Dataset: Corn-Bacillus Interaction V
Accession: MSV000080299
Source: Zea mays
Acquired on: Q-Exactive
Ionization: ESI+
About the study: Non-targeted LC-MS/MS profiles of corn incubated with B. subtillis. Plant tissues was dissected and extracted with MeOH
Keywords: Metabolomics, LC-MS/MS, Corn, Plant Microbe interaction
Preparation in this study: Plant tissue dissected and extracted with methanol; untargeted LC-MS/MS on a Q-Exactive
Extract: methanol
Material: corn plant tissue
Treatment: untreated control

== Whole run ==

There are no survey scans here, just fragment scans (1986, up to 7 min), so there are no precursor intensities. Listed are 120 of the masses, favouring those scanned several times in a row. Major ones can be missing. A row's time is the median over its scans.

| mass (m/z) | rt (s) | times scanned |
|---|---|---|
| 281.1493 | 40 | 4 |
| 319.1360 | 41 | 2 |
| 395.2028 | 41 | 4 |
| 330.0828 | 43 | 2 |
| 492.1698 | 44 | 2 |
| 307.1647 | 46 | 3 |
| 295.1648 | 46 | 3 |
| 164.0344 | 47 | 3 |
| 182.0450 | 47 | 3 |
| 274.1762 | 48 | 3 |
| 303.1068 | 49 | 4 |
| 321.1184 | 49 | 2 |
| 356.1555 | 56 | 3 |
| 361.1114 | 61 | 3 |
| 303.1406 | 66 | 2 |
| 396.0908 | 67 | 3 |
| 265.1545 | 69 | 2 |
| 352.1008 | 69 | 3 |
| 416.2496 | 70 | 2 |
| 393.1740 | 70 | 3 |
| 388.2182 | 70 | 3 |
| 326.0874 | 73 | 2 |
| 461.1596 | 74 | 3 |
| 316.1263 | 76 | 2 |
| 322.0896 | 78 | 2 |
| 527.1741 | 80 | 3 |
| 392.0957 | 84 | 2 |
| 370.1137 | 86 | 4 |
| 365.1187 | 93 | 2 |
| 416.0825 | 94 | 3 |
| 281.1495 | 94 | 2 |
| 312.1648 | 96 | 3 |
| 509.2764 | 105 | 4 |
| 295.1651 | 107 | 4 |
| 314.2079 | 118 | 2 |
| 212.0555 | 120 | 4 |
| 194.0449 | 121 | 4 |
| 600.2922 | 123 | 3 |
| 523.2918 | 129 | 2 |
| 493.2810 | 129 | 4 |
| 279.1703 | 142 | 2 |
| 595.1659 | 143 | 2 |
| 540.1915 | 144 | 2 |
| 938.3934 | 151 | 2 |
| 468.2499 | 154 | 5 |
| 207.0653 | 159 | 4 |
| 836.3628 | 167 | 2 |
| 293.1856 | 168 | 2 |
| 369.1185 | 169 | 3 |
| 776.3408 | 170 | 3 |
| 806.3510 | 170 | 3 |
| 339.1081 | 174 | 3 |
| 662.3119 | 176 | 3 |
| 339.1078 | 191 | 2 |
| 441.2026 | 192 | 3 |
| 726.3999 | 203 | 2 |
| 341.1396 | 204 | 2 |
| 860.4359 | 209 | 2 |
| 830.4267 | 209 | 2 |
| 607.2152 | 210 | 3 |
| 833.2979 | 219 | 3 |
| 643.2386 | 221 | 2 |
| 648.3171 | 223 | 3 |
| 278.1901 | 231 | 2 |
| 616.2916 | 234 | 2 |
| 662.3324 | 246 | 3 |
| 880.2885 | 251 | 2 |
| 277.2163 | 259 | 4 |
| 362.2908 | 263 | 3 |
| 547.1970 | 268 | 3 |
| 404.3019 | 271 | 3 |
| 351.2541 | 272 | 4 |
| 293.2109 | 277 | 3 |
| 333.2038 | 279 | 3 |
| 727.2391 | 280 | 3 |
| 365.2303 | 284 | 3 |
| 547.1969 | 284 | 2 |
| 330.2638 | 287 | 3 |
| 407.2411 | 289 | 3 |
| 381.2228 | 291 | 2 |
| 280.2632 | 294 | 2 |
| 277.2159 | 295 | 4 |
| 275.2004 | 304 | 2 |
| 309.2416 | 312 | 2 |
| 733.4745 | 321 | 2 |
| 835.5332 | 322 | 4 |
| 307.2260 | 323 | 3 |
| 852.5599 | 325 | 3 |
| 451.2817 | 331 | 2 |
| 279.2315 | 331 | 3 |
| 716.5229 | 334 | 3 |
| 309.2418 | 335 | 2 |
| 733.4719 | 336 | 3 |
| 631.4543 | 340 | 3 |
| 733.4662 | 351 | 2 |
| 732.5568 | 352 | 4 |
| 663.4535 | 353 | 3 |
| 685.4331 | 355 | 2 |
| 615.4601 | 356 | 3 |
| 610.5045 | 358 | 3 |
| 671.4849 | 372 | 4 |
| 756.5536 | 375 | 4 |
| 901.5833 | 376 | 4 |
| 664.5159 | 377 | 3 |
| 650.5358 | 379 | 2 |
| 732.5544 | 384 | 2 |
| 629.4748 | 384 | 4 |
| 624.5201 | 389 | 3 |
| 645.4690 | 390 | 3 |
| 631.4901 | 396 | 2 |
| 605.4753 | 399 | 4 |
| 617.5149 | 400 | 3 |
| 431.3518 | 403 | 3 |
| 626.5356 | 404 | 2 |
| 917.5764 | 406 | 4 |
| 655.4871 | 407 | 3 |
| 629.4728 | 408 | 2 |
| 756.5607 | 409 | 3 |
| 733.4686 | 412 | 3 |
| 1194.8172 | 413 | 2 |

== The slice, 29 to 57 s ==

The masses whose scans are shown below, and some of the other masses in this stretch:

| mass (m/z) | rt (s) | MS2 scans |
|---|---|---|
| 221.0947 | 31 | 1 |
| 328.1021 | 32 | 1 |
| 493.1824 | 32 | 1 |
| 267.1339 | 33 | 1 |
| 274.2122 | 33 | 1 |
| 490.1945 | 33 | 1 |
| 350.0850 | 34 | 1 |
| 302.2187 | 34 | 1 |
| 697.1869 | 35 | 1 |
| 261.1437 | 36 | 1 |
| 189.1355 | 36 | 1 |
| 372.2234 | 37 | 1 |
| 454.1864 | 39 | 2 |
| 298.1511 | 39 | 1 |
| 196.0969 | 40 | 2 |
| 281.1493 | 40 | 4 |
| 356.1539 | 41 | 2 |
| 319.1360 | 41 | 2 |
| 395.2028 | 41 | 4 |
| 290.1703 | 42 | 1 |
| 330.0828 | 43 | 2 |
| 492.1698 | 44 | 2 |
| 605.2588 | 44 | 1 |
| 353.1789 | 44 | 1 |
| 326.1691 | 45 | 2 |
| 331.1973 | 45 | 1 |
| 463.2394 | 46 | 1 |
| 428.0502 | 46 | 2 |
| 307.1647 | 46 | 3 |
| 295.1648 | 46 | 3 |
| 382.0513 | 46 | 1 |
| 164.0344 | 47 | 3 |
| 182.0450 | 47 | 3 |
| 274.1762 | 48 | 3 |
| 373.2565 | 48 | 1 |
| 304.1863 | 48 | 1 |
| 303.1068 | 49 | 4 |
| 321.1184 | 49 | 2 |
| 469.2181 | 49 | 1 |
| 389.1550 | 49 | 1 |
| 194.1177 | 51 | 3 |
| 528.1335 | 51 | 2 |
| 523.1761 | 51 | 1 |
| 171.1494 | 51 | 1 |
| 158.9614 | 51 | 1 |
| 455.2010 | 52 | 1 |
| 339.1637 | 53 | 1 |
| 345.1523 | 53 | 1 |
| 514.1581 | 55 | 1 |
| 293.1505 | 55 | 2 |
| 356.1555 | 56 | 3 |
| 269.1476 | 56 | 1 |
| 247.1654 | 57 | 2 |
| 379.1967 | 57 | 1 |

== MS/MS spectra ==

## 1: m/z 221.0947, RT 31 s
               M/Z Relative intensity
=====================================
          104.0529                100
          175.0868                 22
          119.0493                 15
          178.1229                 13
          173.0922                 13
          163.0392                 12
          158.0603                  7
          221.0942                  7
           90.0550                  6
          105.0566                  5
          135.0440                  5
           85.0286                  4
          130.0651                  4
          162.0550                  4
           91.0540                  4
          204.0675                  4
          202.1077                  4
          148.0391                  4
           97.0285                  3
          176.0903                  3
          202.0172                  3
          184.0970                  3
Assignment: Neutral losses: CH4S to 173.0922. Fragments with one fitting formula: 90.0550 C3H8NO2+. Tentative formulas, best first: C8H17N2O3S+ 0.45.

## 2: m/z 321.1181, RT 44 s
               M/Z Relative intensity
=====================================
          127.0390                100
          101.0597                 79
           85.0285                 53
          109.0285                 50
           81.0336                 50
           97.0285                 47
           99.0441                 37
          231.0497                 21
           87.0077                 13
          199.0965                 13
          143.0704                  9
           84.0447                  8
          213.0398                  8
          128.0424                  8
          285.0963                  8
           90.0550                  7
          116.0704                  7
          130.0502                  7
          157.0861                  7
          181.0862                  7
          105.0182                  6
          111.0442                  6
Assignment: Likely formula C13H20O9 ([M+H]+, ion C13H21O9+).
Fragment ions:
81.0336: C5H5O+
85.0285: C4H5O2+
87.0077: C3H3O3+
97.0285: C5H5O2+
99.0441: C5H7O2+
101.0597: C5H9O2+
105.0182: C3H5O4+
109.0285: C6H5O2+
111.0442: C6H7O2+
127.0390: C6H7O3+
143.0704: C7H11O3+
157.0861: C8H13O3+
181.0862: C10H13O3+
199.0965: C10H15O4+
231.0497: C9H11O7+ (C4H10O2 lost)
285.0963: C13H17O7+ (2 H2O lost)

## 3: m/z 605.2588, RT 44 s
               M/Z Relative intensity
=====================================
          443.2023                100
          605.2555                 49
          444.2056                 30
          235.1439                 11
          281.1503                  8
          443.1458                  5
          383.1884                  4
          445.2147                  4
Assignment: Tentative formulas, best first: C23H47N2O12P2+ 0.09.

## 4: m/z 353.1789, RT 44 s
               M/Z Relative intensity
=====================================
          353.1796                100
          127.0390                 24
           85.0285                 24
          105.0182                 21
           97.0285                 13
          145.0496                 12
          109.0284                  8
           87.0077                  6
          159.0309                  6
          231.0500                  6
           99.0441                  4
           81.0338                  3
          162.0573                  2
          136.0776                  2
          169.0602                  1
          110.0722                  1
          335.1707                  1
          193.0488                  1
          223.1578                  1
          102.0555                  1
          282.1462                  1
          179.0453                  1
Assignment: Likely formula C14H26N4O5 ([M+Na]+, ion C14H26N4NaO5+). This ion alone may not settle the call.
Fragment ions:
81.0338: C5H5O+
85.0285: C4H5O2+
87.0077: C3H3O3+
97.0285: C5H5O2+
99.0441: C5H7O2+
109.0284: C6H5O2+
110.0722: C5H8N3+
127.0390: C6H7O3+
145.0496: C6H9O4+
169.0602: C7H9N2O3+
335.1707: C14H24N4NaO4+ (H2O lost)
353.1796: C14H26N4NaO5+ (precursor)

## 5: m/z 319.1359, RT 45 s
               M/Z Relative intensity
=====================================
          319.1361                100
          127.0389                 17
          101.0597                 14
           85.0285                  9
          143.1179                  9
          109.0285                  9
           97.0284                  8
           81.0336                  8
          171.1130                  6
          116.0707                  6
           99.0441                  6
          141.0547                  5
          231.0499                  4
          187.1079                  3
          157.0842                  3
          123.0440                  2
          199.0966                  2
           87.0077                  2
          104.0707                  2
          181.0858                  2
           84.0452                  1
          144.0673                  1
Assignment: Likely formula C12H24O8 ([M+Na]+, ion C12H24NaO8+). This scan alone may not settle the call.
Fragment ions:
81.0336: C5H5O+
85.0285: C4H5O2+
87.0077: C3H3O3+
97.0284: C5H5O2+
99.0441: C5H7O2+
101.0597: C5H9O2+
109.0285: C6H5O2+
123.0440: C7H7O2+
127.0389: C6H7O3+
141.0547: C7H9O3+
157.0842: C6H14NaO3+
181.0858: C10H13O3+
199.0966: C10H15O4+
319.1361: C12H24NaO8+ (precursor)

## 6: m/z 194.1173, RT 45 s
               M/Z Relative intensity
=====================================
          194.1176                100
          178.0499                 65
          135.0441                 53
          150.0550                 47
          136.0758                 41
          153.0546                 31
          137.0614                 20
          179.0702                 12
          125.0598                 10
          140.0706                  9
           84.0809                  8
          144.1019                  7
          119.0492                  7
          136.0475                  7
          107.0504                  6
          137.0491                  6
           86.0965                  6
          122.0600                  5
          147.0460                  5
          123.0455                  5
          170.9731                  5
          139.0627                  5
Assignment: The ion is C11H16NO2+.
Fragment ions:
84.0809: C5H10N+
86.0965: C5H12N+
119.0492: C8H7O+ (C3H9NO lost)
122.0600: C7H8NO+ (C4H8O lost)
125.0598: C7H9O2+ (C4H7N lost)
135.0441: C8H7O2+ (C3H9N lost)
136.0758: C8H10NO+ (C3H6O lost)
140.0706: C7H10NO2+ (C4H6 lost)
144.1019: C7H14NO2+ (C4H2 lost)
150.0550: C8H8NO2+ (C3H8 lost)
194.1176: C11H16NO2+ (precursor)

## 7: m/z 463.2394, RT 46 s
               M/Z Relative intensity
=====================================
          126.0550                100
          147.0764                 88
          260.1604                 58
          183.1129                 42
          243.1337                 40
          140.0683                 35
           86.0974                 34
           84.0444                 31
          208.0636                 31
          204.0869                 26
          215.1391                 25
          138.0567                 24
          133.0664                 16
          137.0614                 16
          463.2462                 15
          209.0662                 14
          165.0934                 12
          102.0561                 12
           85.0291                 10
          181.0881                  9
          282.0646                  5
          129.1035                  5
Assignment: Tentative composition C19H35N4O9+.
Fragment ions:
84.0444: C4H6NO+
85.0291: C4H5O2+
86.0974: C5H12N+
126.0550: C6H8NO2+
140.0683: C5H8N4O+•
147.0764: C5H11N2O3+
183.1129: C9H15N2O2+
204.0869: C8H14NO5+
208.0636: C13H8N2O+•
215.1391: C10H19N2O3+
243.1337: C11H19N2O4+
260.1604: C11H22N3O4+

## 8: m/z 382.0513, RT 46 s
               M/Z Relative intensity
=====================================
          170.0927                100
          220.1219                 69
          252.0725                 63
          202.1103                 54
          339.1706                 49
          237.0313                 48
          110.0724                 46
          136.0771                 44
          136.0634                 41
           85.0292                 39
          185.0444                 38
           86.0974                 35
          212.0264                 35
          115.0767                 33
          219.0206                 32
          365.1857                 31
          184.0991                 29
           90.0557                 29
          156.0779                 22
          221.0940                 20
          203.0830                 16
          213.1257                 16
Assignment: Fragments with one fitting formula: 90.0557 C3H8NO2+, 86.0974 C5H12N+, 85.0292 C4H5O2+. Possible markers: 86.0974 (leucine or isoleucine immonium).

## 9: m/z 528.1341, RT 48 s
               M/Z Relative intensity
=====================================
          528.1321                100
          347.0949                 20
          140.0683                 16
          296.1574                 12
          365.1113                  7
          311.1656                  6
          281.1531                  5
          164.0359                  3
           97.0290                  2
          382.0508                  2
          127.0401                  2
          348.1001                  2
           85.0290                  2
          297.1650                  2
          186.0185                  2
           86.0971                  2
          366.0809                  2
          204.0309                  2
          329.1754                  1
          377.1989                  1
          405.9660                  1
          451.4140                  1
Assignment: [M+Na]+ of C20H27NO14; probably DIBOA + O-Hex-Hex, O=C1C(OC2OC(CO)C(OC3OC(CO)C(O)C(O)C3O)C(O)C2O)Oc2ccccc2N1O or a near isomer. Class: Benzoxazines. This ion alone may not settle the call.
Fragment ions:
85.0290: C4H5O2+
86.0971: C5H12N+
97.0290: C5H5O2+
127.0401: C6H7O3+
140.0683: C5H11NNaO2+
347.0949: C12H20NaO10+
365.1113: C17H19NO8+•
366.0809: C14H17NNaO9+
382.0508: C14H15NaO11+•
528.1321: C20H27NNaO14+ (precursor)

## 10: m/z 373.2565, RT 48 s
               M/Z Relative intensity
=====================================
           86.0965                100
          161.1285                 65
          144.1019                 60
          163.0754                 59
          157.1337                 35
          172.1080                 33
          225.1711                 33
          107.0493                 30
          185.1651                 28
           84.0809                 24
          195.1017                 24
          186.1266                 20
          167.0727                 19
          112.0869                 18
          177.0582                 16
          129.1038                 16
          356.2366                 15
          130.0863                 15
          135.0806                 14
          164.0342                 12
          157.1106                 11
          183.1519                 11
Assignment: Fragments with one fitting formula: 86.0965 C5H12N+, 84.0809 C5H10N+. Possible markers: 86.0965 (leucine or isoleucine immonium), 84.0809 (lysine or pipecolate immonium).

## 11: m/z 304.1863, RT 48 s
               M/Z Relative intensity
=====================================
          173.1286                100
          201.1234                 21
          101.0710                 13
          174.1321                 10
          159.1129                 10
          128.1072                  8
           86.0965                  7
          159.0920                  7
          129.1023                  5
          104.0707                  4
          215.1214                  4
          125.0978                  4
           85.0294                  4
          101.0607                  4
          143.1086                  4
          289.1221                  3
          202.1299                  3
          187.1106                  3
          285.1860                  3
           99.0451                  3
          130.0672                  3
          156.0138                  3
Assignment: Likely formula C13H25N3O5 ([M+H]+, ion C13H26N3O5+).
Fragment ions:
86.0965: C5H12N+
101.0710: C4H9N2O+
104.0707: C4H10NO2+
128.1072: C7H14NO+
129.1023: C6H13N2O+
159.0920: C10H11N2+
159.1129: C7H15N2O2+
173.1286: C8H17N2O2+
201.1234: C9H17N2O3+

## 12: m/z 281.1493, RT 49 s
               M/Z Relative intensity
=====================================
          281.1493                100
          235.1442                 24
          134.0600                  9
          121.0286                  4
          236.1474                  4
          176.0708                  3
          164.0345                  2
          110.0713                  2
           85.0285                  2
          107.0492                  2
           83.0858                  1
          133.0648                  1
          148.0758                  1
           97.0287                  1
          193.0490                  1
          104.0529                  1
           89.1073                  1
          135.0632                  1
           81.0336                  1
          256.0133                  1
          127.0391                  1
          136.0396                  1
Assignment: Tentative composition C14H21N2O4+.
Structure candidates for C14H20N2O4 [M+H]+, most likely first:
CCC(C)C(N=Cc1c(CO)cnc(C)c1O)C(=O)O: 0.17
Val-Tyr, CC(C)C(N)C(=O)NC(Cc1ccc(O)cc1)C(=O)O: 0.03
none of these: 0.80
Fragment ions:
83.0858: C6H11+
85.0285: C4H5O2+
107.0492: C7H7O+
121.0286: C7H5O2+
133.0648: C9H9O+
134.0600: C8H8NO+
164.0345: C8H6NO3+
176.0708: C10H10NO2+
235.1442: C13H19N2O2+ (CH2O2 lost)
281.1493: C14H21N2O4+ (precursor)

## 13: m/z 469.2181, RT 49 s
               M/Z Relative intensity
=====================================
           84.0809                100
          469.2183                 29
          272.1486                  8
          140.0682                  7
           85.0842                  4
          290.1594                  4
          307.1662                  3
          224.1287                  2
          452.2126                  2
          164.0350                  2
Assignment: Fragments with one fitting formula: 84.0809 C5H10N+. Possible markers: 84.0809 (lysine or pipecolate immonium). Tentative formulas, best first: C22H33N2O9+ 0.37.

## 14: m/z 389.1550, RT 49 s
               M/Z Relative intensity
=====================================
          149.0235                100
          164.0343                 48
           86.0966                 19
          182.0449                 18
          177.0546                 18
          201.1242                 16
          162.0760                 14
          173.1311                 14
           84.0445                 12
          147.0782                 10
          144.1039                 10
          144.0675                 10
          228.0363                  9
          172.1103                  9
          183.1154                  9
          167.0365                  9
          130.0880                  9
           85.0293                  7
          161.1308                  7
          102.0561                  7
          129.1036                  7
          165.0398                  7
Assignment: Fragments with one fitting formula: 102.0561 C4H8NO2+, 86.0966 C5H12N+, 85.0293 C4H5O2+, 84.0445 C4H6NO+. Possible markers: 86.0966 (leucine or isoleucine immonium).

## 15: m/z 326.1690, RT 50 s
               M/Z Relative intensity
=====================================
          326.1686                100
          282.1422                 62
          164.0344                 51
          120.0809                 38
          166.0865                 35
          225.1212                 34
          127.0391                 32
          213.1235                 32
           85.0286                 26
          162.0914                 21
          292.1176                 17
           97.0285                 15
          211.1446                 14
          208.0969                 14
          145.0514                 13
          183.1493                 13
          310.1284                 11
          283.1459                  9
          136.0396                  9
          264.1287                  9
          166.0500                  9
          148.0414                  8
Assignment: Appears at about the same time as scan 11, and together they fit one molecule, C13H25N3O5, as [M+H]+ there and [M+Na]+ here. That would make the ion C13H25N3NaO5+.
Fragment ions:
85.0286: C4H5O2+
97.0285: C5H5O2+
120.0809: C8H10N+
127.0391: C6H7O3+
136.0396: C7H6NO2+
145.0514: C9H7NO+•
162.0914: C10H12NO+
164.0344: C8H6NO3+
166.0500: C8H8NO3+
166.0865: C9H12NO2+
183.1493: C10H19N2O+
208.0969: C11H14NO3+
211.1446: C11H19N2O2+
213.1235: C10H17N2O3+
225.1212: C9H18N2NaO3+
282.1422: C11H21N3NaO4+ (C2H4O lost)
326.1686: C13H25N3NaO5+ (precursor)

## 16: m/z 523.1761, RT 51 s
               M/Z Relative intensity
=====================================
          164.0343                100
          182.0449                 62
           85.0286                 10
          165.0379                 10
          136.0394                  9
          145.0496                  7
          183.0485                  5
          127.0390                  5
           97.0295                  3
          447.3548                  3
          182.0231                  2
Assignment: Comes out with scan 9, and together they fit one molecule, C20H27NO14, as [M+Na]+ there and [M+NH4]+ here. [M+NH4]+ of C20H27NO14: DIBOA + O-Hex-Hex, O=C1C(OC2OC(CO)C(OC3OC(CO)C(O)C(O)C3O)C(O)C2O)Oc2ccccc2N1O, or an isomer much like it.
Structure candidates for C20H27NO14 [M+NH4]+, most likely first:
DIBOA + O-Hex-Hex, O=C1C(OC2OC(CO)C(OC3OC(CO)C(O)C(O)C3O)C(O)C2O)Oc2ccccc2N1O: 0.37
O=C1C(OC2OC(COC3OC(CO)C(O)C(O)C3O)C(O)C(O)C2O)Oc2ccccc2N1O (in silico): 0.03
none of these: 0.60
Fragment ions:
85.0286: C4H5O2+
127.0390: C6H7O3+
136.0394: C7H6NO2+
145.0496: C6H9O4+
164.0343: C8H6NO3+
182.0449: C8H8NO4+

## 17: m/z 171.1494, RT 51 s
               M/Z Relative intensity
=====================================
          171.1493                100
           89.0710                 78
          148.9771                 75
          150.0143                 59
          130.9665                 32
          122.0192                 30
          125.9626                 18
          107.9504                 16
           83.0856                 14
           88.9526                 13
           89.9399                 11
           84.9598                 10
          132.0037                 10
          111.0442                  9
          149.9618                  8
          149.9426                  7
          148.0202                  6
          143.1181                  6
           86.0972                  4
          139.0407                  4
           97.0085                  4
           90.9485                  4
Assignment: Tentative composition C9H19N2O+. This scan alone may not settle the call. Some main peaks are unassigned, so the spectrum may be mixed.

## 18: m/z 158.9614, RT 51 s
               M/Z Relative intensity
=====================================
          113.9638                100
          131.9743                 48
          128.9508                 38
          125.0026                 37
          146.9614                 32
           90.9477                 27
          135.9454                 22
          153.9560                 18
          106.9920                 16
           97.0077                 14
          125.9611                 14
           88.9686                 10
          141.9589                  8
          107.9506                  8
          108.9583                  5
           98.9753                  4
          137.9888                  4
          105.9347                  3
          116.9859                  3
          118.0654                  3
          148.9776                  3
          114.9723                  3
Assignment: Reads as salt cluster ion.

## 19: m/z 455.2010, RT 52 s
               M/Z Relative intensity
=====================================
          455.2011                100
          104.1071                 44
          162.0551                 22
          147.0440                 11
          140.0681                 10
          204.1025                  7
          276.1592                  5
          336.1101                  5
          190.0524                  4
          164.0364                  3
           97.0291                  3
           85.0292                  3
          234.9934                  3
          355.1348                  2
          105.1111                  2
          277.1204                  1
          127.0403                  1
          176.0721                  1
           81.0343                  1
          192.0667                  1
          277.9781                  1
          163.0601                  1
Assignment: Fragments with one fitting formula: 104.1071 C5H14NO+, 97.0291 C5H5O2+, 85.0292 C4H5O2+. Possible markers: 104.1071 (choline).

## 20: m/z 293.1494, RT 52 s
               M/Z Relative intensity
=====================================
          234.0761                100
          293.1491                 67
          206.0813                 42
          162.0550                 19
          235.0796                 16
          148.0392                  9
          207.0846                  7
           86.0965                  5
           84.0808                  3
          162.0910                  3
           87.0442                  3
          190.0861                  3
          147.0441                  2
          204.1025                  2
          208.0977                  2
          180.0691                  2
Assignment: Neutral losses: C3H9N to 234.0761. Tentative formulas, best first: C15H21N2O4+ 0.32.

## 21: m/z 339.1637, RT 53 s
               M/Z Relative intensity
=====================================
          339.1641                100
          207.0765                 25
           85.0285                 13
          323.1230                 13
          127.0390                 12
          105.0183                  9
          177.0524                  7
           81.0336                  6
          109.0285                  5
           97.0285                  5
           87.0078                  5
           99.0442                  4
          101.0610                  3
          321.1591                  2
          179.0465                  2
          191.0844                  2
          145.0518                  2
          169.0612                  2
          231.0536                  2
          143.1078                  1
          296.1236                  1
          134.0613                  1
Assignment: Fragments with one fitting formula: 143.1078 C8H15O2+, 105.0183 C3H5O4+, 87.0078 C3H3O3+, 85.0285 C4H5O2+.

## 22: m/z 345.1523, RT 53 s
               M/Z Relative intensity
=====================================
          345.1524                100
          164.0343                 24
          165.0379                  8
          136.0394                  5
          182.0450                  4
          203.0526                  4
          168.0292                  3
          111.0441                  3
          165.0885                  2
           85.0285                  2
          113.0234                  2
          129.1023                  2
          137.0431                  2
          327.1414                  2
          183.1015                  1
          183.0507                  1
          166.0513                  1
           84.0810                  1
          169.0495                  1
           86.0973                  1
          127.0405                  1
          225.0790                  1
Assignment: Tentative composition C14H26NaO8+.

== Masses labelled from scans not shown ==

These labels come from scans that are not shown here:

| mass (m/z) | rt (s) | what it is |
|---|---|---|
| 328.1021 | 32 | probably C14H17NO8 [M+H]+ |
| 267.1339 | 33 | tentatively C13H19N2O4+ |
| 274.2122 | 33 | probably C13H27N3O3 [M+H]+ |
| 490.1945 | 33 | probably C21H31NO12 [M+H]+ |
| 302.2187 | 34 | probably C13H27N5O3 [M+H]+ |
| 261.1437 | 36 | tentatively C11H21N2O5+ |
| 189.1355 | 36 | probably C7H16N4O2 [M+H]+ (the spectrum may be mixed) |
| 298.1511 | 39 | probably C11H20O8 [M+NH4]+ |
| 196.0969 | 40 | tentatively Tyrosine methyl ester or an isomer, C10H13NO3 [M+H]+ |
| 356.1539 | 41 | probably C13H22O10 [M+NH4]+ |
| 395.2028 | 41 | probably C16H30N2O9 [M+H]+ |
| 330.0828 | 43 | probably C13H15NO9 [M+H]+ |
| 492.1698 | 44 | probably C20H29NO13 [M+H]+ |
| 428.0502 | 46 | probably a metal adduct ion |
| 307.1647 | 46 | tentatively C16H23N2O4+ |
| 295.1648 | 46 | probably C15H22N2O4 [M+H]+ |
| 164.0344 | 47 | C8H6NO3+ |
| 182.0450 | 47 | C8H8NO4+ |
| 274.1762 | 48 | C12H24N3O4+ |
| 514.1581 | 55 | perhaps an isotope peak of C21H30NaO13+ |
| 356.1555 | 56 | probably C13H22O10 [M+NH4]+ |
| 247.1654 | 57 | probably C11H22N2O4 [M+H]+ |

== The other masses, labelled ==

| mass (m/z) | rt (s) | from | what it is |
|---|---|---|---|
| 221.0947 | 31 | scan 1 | unknown |
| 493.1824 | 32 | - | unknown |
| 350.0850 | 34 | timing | probably [M+Na]+ of the molecule that gives 328.1021 (C14H17NO8) |
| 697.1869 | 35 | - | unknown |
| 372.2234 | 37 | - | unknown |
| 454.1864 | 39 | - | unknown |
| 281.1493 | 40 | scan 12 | tentatively C14H21N2O4+ |
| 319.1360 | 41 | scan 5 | probably C12H24O8 [M+Na]+ |
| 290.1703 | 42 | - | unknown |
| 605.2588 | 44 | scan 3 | unknown |
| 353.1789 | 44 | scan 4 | probably C14H26N4O5 [M+Na]+ |
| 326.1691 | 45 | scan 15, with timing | probably [M+Na]+ of the molecule that gives 304.1863 (C13H25N3O5) |
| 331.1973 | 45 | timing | probably [M+H]+ of the molecule that gives 353.1789 (C14H26N4O5) |
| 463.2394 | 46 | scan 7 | tentatively C19H35N4O9+ |
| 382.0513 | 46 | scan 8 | unknown |
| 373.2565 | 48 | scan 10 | unknown |
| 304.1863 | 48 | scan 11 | probably C13H25N3O5 [M+H]+ |
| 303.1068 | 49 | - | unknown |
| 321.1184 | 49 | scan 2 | probably C13H20O9 [M+H]+ |
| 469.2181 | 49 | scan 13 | unknown |
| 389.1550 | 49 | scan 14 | unknown |
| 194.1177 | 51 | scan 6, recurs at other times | C11H16NO2+ (perhaps background, or a peak's tail) |
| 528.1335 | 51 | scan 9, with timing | probably [M+Na]+ of the molecule that gives 523.1761 (DIBOA + O-Hex-Hex or an isomer) |
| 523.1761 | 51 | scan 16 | DIBOA + O-Hex-Hex or an isomer, C20H27NO14 [M+NH4]+ |
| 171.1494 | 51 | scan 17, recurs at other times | tentatively C9H19N2O+ (the spectrum may be mixed) (perhaps background, or a peak's tail) |
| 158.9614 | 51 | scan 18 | probably a salt cluster ion |
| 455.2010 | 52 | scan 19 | unknown |
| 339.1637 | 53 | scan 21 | unknown |
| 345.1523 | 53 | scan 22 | tentatively C14H26NaO8+ |
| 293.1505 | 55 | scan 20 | unknown |
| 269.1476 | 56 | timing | probably [M+Na]+ of the molecule that gives 247.1654 (C11H22N2O4) |
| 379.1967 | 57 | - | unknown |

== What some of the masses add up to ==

- At 32 s, 2 masses probably come from one molecule, C14H17NO8: 328.1021 [M+H]+ and 350.0850 [M+Na]+.
- At 44 s, 2 masses probably come from one molecule, C14H26N4O5: 353.1789 [M+Na]+ and 331.1973 [M+H]+.
- At 48 s, 2 masses probably come from one molecule, C13H25N3O5: 304.1863 [M+H]+ and 326.1691 [M+Na]+.
- At 51 s, 2 masses probably come from one molecule, DIBOA + O-Hex-Hex or an isomer (C20H27NO14): 523.1761 [M+NH4]+ and 528.1335 [M+Na]+.
- At 57 s, 2 masses probably come from one molecule, C11H22N2O4: 247.1654 [M+H]+ and 269.1476 [M+Na]+.